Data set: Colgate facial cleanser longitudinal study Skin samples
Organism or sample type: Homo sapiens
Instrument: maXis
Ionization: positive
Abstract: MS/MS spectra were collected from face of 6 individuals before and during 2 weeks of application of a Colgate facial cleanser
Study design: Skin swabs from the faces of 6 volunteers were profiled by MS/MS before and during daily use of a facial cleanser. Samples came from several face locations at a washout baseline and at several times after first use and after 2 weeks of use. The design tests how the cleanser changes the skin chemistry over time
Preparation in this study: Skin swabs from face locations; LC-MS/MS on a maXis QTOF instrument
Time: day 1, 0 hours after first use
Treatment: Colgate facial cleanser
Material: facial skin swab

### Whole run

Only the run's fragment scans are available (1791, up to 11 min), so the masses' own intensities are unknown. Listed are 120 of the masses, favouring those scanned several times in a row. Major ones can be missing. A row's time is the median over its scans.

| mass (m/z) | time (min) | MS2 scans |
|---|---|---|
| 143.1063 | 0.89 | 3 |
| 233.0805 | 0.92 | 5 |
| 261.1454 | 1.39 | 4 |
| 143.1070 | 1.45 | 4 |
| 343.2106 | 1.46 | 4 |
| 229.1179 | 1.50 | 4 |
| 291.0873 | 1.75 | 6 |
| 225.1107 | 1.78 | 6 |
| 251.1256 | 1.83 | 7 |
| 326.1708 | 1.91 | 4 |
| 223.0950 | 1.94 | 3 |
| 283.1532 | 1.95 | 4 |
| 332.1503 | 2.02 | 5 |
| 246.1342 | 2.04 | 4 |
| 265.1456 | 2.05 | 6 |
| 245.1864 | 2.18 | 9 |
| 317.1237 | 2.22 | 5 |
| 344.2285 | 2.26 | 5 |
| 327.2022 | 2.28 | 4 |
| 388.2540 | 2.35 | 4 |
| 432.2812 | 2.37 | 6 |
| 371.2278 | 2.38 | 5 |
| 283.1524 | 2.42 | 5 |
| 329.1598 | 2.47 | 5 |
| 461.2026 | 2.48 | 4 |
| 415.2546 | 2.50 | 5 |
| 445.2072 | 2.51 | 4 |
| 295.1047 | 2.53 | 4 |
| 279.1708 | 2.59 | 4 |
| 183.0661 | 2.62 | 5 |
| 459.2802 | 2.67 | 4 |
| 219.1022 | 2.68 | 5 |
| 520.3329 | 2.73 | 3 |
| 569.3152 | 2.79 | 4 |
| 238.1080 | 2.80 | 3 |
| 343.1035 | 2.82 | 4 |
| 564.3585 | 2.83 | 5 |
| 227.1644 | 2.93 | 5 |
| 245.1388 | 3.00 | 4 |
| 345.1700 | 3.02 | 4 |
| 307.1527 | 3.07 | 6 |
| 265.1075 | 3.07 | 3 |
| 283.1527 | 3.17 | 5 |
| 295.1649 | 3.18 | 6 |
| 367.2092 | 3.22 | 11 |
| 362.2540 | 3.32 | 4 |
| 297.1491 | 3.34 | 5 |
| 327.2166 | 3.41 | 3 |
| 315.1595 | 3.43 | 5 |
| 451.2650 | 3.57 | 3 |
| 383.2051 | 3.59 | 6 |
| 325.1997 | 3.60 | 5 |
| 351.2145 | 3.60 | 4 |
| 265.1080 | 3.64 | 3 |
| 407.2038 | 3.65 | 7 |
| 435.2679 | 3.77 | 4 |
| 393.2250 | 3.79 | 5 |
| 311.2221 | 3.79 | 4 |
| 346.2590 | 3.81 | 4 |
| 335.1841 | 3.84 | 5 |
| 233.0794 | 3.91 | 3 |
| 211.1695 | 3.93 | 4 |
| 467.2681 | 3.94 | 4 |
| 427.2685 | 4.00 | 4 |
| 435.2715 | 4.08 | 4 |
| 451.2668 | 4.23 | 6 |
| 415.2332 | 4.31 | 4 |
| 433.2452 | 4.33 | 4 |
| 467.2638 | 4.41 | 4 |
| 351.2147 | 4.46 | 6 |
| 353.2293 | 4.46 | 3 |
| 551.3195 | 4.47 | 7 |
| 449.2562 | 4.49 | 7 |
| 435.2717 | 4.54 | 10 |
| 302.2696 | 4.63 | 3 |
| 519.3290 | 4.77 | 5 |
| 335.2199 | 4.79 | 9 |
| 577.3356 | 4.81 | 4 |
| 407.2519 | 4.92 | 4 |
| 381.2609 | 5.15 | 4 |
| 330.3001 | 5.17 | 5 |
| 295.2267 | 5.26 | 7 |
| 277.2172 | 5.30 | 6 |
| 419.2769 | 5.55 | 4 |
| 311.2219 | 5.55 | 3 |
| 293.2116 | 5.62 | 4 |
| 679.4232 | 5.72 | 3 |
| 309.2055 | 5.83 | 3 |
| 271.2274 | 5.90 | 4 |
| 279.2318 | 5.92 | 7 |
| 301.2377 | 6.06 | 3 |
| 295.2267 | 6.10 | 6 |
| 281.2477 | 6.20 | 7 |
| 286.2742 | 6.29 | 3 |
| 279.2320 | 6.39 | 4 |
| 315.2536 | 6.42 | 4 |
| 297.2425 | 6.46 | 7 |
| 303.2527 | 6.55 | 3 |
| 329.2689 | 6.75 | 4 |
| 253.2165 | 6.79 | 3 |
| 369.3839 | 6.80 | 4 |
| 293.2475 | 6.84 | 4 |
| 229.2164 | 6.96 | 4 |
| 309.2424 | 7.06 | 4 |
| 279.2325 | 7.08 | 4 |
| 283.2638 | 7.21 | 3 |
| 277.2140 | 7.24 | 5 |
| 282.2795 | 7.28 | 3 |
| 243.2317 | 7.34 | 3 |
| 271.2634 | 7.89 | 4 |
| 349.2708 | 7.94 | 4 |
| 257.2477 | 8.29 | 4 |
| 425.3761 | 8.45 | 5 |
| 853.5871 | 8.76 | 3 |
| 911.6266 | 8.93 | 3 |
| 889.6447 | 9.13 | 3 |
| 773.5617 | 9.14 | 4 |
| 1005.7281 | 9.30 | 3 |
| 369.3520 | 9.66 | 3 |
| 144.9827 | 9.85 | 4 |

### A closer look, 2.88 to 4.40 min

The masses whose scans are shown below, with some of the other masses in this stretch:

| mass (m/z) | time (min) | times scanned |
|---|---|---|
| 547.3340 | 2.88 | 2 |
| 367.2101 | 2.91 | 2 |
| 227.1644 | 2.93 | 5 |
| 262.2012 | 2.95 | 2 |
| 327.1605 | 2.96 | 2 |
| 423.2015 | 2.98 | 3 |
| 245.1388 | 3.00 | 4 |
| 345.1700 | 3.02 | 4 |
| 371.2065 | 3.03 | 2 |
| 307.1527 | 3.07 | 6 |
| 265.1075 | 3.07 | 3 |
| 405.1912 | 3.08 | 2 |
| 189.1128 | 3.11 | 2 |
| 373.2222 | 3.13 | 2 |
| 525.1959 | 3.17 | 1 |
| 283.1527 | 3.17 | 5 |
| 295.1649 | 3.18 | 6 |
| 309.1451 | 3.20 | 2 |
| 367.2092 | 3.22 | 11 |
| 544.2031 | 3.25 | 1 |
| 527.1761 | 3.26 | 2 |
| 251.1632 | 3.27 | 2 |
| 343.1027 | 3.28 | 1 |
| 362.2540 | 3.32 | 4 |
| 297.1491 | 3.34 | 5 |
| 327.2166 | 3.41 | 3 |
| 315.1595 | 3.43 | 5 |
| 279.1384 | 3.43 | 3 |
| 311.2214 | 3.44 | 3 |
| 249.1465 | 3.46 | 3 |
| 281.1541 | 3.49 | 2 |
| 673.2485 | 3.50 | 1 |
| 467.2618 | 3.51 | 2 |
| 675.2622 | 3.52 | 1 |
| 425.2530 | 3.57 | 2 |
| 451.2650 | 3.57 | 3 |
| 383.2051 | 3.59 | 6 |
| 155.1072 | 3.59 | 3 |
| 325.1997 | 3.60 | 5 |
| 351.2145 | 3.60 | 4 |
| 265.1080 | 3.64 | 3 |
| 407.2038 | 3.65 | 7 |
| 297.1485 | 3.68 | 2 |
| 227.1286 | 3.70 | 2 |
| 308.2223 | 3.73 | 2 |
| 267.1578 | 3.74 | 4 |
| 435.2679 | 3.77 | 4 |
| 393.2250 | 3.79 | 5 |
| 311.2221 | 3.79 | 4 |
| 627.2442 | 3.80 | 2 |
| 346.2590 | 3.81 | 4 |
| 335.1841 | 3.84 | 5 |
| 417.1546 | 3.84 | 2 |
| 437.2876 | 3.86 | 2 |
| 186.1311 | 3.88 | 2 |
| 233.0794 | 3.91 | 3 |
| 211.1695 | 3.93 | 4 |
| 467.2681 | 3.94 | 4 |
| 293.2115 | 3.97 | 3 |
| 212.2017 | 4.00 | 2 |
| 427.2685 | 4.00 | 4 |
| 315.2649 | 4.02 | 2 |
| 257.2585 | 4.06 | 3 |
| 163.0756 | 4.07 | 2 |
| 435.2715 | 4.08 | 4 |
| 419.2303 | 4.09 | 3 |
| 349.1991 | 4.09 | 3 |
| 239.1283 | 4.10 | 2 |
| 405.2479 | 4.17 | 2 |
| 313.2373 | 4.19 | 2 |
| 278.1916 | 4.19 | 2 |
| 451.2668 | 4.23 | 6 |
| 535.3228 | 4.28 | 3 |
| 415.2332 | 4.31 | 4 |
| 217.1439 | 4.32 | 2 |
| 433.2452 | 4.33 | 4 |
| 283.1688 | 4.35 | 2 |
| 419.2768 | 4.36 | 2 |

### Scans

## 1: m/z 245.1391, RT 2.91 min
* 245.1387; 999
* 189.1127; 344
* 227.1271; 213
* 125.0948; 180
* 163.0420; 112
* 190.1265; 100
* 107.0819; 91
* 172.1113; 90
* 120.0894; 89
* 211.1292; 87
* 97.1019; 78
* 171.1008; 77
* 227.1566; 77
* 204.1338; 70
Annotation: Ion formula probably C12H21O5+. This scan alone may not settle the call.
Peaks:
- 245.1387 C12H21O5+ (precursor)
- 227.1271 C12H19O4+
- 189.1127 C9H17O4+
- 171.1008 C9H15O3+
- 125.0948 C8H13O+
- 97.1019 C7H13+

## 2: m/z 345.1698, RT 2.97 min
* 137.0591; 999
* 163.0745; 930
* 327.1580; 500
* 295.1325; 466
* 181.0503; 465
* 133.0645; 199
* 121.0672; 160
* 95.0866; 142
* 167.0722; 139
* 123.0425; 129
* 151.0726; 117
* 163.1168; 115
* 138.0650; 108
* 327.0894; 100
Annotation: The ion is C20H25O5+.
Candidates, with the chance of each:
- Secoisolariciresinol, COc1cc(CC(CO)C(CO)Cc2ccc(O)c(OC)c2)ccc1O as [M+H-H2O]+ 0.10
- 3,4-Divanillyltetrahydrofuran, COc1cc(CC2COCC2Cc2ccc(O)c(OC)c2)ccc1O as [M+H]+ 0.04
- not listed 0.86
Peaks:
- 327.1580 C20H23O4+
- 295.1325 C19H19O3+
- 181.0503 C9H9O4+
- 163.0745 C10H11O2+
- 137.0591 C8H9O2+
- 133.0645 C9H9O+
- 95.0866 C7H11+

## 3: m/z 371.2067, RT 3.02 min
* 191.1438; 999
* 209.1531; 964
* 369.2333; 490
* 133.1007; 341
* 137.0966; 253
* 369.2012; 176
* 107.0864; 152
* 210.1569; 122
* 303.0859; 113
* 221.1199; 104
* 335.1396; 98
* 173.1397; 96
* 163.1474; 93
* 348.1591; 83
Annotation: The ion is C19H31O7+.
Peaks:
- 209.1531 C13H21O2+
- 191.1438 C13H19O+
- 163.1474 C12H19+
- 137.0966 C9H13O+
- 133.1007 C10H13+
- 107.0864 C8H11+

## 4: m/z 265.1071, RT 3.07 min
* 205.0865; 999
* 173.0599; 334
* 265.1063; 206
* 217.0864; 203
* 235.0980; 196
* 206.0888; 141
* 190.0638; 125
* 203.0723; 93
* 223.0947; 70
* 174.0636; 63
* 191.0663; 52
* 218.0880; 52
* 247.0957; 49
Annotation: The ion is C14H17O5+.
Peaks:
- 265.1063 C14H17O5+ (precursor)
- 247.0957 C14H15O4+
- 235.0980 C13H15O4+
- 223.0947 C12H15O4+
- 217.0864 C13H13O3+
- 205.0865 C12H13O3+
- 173.0599 C11H9O2+

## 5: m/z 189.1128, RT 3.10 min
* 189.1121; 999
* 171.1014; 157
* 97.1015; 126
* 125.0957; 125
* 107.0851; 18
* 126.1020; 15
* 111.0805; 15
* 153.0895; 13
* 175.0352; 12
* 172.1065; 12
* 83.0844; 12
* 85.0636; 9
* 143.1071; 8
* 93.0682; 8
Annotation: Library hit: Azelaic acid; C9H16O4; [M+H]+; O=C(O)CCCCCCCC(=O)O. Shorthand FA 9:1;O2.
Peaks:
- 189.1121 C9H17O4+ (precursor)
- 171.1014 C9H15O3+
- 153.0895 C9H13O2+
- 143.1071 C8H15O2+
- 125.0957 C8H13O+
- 107.0851 C8H11+
- 97.1015 C7H13+
- 83.0844 C6H11+

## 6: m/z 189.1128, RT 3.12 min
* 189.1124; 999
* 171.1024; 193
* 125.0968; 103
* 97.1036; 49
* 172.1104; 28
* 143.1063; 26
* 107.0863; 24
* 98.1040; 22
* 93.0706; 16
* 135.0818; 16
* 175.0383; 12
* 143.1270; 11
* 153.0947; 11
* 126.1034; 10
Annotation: Level 2: Azelaic acid | C9H16O4 | [M+H]+ | C(CCCCCCC(=O)O)C(=O)O In shorthand, FA 9:1;O2.
Peaks:
- 189.1124 C9H17O4+ (precursor)
- 171.1024 C9H15O3+
- 143.1063 C8H15O2+
- 125.0968 C8H13O+
- 107.0863 C8H11+
- 93.0706 C7H9+

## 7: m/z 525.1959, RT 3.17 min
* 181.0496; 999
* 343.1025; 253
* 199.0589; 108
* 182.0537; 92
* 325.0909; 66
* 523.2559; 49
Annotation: The ion is C25H33O12+.
Peaks:
- 343.1025 C15H19O9+
- 325.0909 C15H17O8+
- 199.0589 C9H11O5+
- 181.0496 C9H9O4+

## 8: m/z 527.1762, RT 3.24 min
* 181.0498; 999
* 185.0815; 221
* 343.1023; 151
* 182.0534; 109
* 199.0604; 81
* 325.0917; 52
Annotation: Tentatively COc1cc(C(=O)OCC2OC(Oc3cc(OC)c(OC)c(OC)c3)C(O)C(O)C2O)cc(OC)c1O or a related isomer (C24H30O13, [M+H]+). Likely class: Tannins.
Candidates for C24H30O13 [M+H]+, with the chance of each:
- COc1cc(C(=O)OCC2OC(Oc3cc(OC)c(OC)c(OC)c3)C(O)C(O)C2O)cc(OC)c1O 0.12
- COc1cc(OC)c(OC2OC(COC(=O)c3cc(OC)c(O)c(OC)c3)C(O)C(O)C2O)c(OC)c1 (in silico) 0.04
- not listed 0.84
Peaks:
- 343.1023 C15H19O9+
- 325.0917 C15H17O8+
- 199.0604 C9H11O5+
- 185.0815 C9H13O4+
- 181.0498 C9H9O4+

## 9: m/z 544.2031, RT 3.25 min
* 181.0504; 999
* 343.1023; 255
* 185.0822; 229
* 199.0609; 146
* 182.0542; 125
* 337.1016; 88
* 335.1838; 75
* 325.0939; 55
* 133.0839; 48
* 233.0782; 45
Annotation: Appears at about the same time as scan 8, and together they fit one molecule, C24H30O13, as [M+H]+ there and [M+NH4]+ here. So this ion is probably C24H34NO13+.
Peaks:
- 343.1023 C15H19O9+
- 335.1838 C19H27O5+
- 325.0939 C15H17O8+
- 199.0609 C9H11O5+
- 181.0504 C9H9O4+

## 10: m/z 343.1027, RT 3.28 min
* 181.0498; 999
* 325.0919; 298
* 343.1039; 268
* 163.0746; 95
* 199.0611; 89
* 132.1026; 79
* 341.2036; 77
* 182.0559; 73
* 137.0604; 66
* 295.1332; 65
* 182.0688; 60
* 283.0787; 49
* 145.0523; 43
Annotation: The ion is C15H19O9+.
Peaks:
- 343.1039 C15H19O9+ (precursor)
- 325.0919 C15H17O8+
- 283.0787 C13H15O7+
- 199.0611 C9H11O5+
- 181.0498 C9H9O4+
- 163.0746 C10H11O2+
- 137.0604 C8H9O2+

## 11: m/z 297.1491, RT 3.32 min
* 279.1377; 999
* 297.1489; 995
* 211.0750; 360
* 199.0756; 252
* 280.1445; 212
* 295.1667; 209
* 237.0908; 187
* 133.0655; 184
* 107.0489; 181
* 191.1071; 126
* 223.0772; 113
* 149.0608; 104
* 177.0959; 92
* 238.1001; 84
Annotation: The ion is C19H21O3+.
Peaks:
- 297.1489 C19H21O3+ (precursor)
- 279.1377 C19H19O2+
- 237.0908 C16H13O2+
- 211.0750 C14H11O2+
- 199.0756 C13H11O2+
- 191.1071 C12H15O2+
- 149.0608 C9H9O2+
- 133.0655 C9H9O+
- 107.0489 C7H7O+

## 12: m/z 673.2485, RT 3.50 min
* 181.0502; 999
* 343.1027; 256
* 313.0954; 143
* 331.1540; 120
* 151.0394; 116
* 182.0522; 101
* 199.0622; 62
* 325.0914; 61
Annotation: The ion is C34H41O14+. Likely class: Tannins.
Peaks:
- 343.1027 C15H19O9+
- 331.1540 C19H23O5+
- 325.0914 C15H17O8+
- 181.0502 C9H9O4+
- 151.0394 C8H7O3+

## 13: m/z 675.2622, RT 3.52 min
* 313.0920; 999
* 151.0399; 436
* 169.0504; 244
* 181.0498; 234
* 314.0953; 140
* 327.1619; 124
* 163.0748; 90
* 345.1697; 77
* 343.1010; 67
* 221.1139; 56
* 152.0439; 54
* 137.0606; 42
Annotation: The ion is C34H43O14+.
Peaks:
- 345.1697 C20H25O5+
- 343.1010 C15H19O9+
- 327.1619 C13H27O9+
- 313.0920 C14H17O8+
- 181.0498 C9H9O4+
- 169.0504 C8H9O4+
- 163.0748 C10H11O2+
- 151.0399 C8H7O3+
- 137.0606 C8H9O2+

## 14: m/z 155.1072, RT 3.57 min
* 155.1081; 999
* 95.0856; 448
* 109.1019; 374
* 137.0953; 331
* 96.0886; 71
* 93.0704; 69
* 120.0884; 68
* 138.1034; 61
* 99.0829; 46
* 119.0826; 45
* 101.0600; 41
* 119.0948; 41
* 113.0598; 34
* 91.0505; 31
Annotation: Formula C9H14O2, ion [M+H]+. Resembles Godecke (O=C1CC2(CCCCC2)CO1) but not peak for peak; possibly an isomer.
Peaks:
- 155.1081 C9H15O2+ (precursor)
- 137.0953 C9H13O+
- 109.1019 C8H13+
- 95.0856 C7H11+
- 93.0704 C7H9+

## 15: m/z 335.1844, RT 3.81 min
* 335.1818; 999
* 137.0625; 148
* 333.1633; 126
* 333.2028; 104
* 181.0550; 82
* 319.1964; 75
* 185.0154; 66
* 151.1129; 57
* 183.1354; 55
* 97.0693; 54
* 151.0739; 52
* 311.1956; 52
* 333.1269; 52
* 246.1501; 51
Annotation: Ion formula probably C17H28NaO5+. This scan alone may not settle the call.

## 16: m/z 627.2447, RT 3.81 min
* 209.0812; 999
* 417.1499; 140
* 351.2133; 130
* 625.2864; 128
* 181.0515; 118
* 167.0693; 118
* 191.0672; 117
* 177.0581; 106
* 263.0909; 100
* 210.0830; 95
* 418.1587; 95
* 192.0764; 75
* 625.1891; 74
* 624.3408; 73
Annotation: Ion formula probably C33H39O12+. This scan alone may not settle the call.
Peaks:
- 351.2133 C20H31O5+
- 263.0909 C14H15O5+
- 209.0812 C11H13O4+
- 167.0693 C9H11O3+

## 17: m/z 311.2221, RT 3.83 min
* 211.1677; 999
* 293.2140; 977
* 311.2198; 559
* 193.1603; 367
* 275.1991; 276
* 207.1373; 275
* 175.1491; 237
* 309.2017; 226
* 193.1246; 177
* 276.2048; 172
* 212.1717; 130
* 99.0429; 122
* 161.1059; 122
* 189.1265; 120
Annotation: Ion C18H31O4+, likely [M+H]+ of C18H30O4; structure open.

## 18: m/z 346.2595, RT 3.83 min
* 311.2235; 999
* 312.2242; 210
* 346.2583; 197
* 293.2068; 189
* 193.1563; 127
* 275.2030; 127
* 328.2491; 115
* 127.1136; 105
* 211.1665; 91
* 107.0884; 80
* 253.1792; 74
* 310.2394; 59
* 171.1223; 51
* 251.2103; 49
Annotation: The ion is C18H36NO5+. This scan alone may not settle the call.
Peaks:
- 346.2583 C18H36NO5+ (precursor)
- 328.2491 C18H34NO4+
- 311.2235 C18H31O4+
- 310.2394 C18H32NO3+
- 253.1792 C15H25O3+

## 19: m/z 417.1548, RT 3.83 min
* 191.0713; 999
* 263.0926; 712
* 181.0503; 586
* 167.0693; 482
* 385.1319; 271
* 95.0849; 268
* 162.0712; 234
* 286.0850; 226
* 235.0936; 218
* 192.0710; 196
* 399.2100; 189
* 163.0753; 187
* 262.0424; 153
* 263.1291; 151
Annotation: Ion formula probably C22H25O8+.
Peaks:
- 263.1291 C15H19O4+
- 263.0926 C14H15O5+
- 191.0713 C11H11O3+
- 181.0503 C9H9O4+
- 167.0693 C9H11O3+
- 163.0753 C10H11O2+
- 95.0849 C7H11+

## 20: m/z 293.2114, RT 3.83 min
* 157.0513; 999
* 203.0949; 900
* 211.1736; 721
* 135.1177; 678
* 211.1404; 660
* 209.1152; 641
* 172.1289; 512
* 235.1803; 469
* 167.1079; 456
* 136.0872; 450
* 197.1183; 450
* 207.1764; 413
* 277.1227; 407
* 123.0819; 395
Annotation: Ion formula probably C18H29O3+. This scan alone may not settle the call.

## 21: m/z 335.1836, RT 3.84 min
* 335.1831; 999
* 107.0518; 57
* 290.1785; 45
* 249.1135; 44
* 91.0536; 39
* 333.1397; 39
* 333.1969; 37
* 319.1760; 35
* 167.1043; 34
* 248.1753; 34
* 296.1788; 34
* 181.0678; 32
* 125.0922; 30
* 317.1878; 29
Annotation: Ion formula probably C17H28NaO5+. This scan alone may not settle the call.

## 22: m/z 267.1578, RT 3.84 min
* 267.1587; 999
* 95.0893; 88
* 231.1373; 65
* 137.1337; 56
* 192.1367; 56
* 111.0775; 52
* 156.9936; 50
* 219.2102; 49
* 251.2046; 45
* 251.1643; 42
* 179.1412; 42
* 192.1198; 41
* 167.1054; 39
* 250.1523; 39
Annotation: The ion is C15H23O4+. This scan alone may not settle the call.

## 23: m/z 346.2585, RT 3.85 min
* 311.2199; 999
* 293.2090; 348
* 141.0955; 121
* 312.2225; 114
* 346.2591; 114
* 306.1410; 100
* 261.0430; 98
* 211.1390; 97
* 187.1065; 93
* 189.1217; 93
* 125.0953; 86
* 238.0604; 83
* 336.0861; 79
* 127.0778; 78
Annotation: Ion formula probably C18H36NO5+.
Peaks:
- 346.2591 C18H36NO5+ (precursor)
- 311.2199 C18H31O4+
- 293.2090 C18H29O3+
- 125.0953 C8H13O+

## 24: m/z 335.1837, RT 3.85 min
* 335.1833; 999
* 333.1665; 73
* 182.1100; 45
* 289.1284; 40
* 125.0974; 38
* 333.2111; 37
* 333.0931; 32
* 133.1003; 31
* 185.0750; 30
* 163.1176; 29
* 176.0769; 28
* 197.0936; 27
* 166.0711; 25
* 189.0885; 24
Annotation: Ion formula probably C17H28NaO5+. This scan alone may not settle the call.

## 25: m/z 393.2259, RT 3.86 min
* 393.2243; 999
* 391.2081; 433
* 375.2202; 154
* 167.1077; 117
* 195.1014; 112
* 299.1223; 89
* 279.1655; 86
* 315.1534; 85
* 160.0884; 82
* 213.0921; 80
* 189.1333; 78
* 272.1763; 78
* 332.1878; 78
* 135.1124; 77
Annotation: Ion formula probably C20H34NaO6+. This scan alone may not settle the call.

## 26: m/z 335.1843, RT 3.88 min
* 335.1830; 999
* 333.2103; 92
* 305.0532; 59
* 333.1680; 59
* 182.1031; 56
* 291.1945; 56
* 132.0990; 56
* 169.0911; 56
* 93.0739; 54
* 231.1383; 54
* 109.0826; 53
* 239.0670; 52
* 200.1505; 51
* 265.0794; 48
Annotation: Ion formula probably C17H28NaO5+. This scan alone may not settle the call.

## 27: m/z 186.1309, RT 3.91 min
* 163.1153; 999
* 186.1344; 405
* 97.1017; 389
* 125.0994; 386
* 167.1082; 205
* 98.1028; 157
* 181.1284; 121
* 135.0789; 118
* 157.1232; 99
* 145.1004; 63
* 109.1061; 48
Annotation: Low-mass fragments fit 97.1017 C7H13+. Formula: undetermined. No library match.

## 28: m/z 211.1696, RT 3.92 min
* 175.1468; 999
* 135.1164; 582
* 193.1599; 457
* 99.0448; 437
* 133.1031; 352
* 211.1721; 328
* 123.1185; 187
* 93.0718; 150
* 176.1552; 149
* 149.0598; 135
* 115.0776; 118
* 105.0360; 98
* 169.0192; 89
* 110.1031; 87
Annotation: Ion C13H23O2+, likely [M+H]+ of C13H22O2; structure open.
Peaks:
- 193.1599 C13H21O+
- 175.1468 C13H19+
- 135.1164 C10H15+
- 99.0448 C5H7O2+

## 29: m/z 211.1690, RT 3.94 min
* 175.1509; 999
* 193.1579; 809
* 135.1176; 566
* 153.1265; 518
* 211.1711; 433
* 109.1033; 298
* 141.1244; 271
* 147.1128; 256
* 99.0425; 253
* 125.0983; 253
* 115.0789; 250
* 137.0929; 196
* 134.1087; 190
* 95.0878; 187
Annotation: Ion C13H23O2+, likely [M+H]+ of C13H22O2; structure open.

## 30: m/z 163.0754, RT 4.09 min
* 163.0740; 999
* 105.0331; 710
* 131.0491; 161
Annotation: The ion is C10H11O2+. May be an in-source fragment.
Peaks:
- 163.0740 C10H11O2+ (precursor)
- 131.0491 C9H7O+
- 105.0331 C7H5O+

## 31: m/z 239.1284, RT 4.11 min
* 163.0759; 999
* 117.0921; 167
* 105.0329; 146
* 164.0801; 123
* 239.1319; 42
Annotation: Ion C13H19O4+, likely [M+H]+ of C13H18O4; structure open.
Peaks:
- 163.0759 C10H11O2+
- 117.0921 C6H13O2+
- 105.0329 C7H5O+

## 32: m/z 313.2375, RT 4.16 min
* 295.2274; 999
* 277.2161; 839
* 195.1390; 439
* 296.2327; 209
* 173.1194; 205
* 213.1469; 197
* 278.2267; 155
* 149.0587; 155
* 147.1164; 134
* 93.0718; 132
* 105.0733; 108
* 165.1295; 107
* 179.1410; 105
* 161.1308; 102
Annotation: The ion is C18H33O4+.
Peaks:
- 295.2274 C18H31O3+
- 277.2161 C18H29O2+
- 213.1469 C12H21O3+
- 195.1390 C12H19O2+
- 149.0587 C9H9O2+
- 147.1164 C11H15+

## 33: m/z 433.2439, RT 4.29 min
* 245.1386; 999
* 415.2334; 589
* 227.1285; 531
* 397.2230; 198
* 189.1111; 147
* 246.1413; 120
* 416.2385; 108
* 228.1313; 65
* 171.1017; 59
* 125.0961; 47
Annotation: Ion formula probably C21H37O9+.
Peaks:
- 415.2334 C21H35O8+
- 397.2230 C21H33O7+
- 245.1386 C12H21O5+
- 227.1285 C12H19O4+
- 189.1111 C9H17O4+
- 171.1017 C9H15O3+
- 125.0961 C8H13O+

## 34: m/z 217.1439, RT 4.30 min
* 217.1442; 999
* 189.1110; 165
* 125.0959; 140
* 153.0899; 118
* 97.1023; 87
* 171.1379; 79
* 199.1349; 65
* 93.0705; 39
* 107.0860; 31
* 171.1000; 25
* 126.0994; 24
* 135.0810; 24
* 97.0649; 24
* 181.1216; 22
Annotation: The ion is C11H21O4+.
Peaks:
- 217.1442 C11H21O4+ (precursor)
- 189.1110 C9H17O4+
- 181.1216 C11H17O2+
- 171.1379 C10H19O2+
- 171.1000 C9H15O3+
- 153.0899 C9H13O2+
- 135.0810 C9H11O+
- 125.0959 C8H13O+
- 107.0860 C8H11+
- 97.1023 C7H13+
- 97.0649 C6H9O+
- 93.0705 C7H9+

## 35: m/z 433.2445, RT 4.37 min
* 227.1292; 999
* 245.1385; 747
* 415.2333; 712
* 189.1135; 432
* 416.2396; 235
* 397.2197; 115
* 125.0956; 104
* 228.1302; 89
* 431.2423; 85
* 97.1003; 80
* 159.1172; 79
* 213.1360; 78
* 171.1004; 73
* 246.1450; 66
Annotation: Ion formula probably C21H37O9+.
Peaks:
- 415.2333 C21H35O8+
- 397.2197 C21H33O7+
- 245.1385 C12H21O5+
- 227.1292 C12H19O4+
- 171.1004 C9H15O3+
- 159.1172 C12H15+
- 125.0956 C8H13O+
- 97.1003 C7H13+

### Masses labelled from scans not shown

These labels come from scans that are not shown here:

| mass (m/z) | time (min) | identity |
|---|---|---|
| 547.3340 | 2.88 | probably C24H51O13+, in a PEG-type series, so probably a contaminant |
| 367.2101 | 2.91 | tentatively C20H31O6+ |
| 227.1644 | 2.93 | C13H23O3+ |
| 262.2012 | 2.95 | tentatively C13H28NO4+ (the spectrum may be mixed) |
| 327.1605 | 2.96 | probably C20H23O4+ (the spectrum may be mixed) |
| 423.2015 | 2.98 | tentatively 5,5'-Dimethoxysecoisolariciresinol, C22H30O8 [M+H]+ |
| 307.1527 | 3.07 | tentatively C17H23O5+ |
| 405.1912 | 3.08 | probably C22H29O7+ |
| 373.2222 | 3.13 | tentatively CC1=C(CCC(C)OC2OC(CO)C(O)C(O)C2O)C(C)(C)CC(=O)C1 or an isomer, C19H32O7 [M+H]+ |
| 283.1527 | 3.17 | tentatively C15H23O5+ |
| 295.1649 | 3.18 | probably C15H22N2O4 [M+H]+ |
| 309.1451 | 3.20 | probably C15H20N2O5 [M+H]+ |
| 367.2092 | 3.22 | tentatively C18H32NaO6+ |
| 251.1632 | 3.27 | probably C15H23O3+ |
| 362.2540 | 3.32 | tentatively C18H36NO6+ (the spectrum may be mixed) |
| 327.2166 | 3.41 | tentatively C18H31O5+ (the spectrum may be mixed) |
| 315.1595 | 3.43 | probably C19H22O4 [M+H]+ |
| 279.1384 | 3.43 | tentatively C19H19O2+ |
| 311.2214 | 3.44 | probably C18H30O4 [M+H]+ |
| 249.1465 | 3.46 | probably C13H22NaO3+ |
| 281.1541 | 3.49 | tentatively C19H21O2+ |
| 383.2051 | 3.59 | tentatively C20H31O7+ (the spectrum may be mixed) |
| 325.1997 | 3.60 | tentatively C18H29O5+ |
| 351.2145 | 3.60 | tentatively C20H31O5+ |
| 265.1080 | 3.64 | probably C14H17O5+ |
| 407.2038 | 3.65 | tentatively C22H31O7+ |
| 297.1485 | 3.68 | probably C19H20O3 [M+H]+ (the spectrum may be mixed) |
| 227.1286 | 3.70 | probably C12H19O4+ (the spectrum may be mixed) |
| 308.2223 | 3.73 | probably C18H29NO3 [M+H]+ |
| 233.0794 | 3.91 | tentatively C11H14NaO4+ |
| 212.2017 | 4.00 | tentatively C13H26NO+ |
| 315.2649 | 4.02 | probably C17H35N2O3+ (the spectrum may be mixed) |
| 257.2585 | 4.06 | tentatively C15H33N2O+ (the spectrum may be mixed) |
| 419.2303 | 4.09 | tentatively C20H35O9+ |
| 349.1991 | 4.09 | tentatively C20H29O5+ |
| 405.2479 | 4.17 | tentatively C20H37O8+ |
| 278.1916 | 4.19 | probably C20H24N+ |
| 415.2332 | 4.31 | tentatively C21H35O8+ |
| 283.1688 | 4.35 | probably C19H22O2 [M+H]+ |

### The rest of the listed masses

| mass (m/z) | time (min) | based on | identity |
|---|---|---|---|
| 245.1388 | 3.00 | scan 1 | tentatively C12H21O5+ |
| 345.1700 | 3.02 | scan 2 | C20H25O5+ |
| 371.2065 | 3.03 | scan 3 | C19H31O7+ |
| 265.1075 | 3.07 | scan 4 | C14H17O5+ |
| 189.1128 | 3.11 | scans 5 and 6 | putatively Azelaic acid, C9H16O4 [M+H]+ |
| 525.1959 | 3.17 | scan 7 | C25H33O12+ |
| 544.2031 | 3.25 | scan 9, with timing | probably [M+NH4]+ of the molecule that gives 527.1761 (C24H30O13) |
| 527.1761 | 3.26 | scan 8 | tentatively COc1cc(C(=O)OCC2OC(Oc3cc(OC)c(OC)c(OC)c3)C(O)C(O)C2O)cc(OC)c1O or an isomer, C24H30O13 [M+H]+ |
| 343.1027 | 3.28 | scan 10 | C15H19O9+ |
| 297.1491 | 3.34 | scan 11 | C19H21O3+ |
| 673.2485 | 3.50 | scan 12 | C34H41O14+ |
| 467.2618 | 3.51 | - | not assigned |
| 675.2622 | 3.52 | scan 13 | C34H43O14+ |
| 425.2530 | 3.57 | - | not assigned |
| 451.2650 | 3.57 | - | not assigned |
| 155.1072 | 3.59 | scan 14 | tentatively Godecke or an isomer, C9H14O2 [M+H]+ |
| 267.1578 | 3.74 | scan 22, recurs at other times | probably C15H23O4+ (perhaps background, or a peak's tail) |
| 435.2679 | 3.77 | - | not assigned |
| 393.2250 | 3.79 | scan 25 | tentatively C20H34NaO6+ |
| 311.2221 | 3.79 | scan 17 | probably C18H30O4 [M+H]+ |
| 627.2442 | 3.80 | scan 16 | tentatively C33H39O12+ |
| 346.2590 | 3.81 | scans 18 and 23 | probably C18H36NO5+ |
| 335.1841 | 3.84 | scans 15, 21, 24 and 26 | tentatively C17H28NaO5+ |
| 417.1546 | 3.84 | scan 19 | tentatively C22H25O8+ |
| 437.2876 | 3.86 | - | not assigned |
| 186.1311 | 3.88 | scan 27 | not assigned |
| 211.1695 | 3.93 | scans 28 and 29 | probably C13H22O2 [M+H]+ |
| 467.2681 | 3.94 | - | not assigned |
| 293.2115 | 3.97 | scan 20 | tentatively C18H29O3+ |
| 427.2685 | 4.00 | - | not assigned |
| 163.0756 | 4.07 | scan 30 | C10H11O2+ |
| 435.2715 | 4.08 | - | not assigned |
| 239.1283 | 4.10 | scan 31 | probably C13H18O4 [M+H]+ |
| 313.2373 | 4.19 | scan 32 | C18H33O4+ |
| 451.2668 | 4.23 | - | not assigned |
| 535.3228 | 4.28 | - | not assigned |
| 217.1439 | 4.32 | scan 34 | C11H21O4+ |
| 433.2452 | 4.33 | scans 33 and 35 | tentatively C21H37O9+ |
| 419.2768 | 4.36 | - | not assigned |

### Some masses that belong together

- At 3.26 min, 2 masses probably come from one molecule, tentatively COc1cc(C(=O)OCC2OC(Oc3cc(OC)c(OC)c(OC)c3)C(O)C(O)C2O)cc(OC)c1O or an isomer (C24H30O13): 527.1761 [M+H]+ and 544.2031 [M+NH4]+.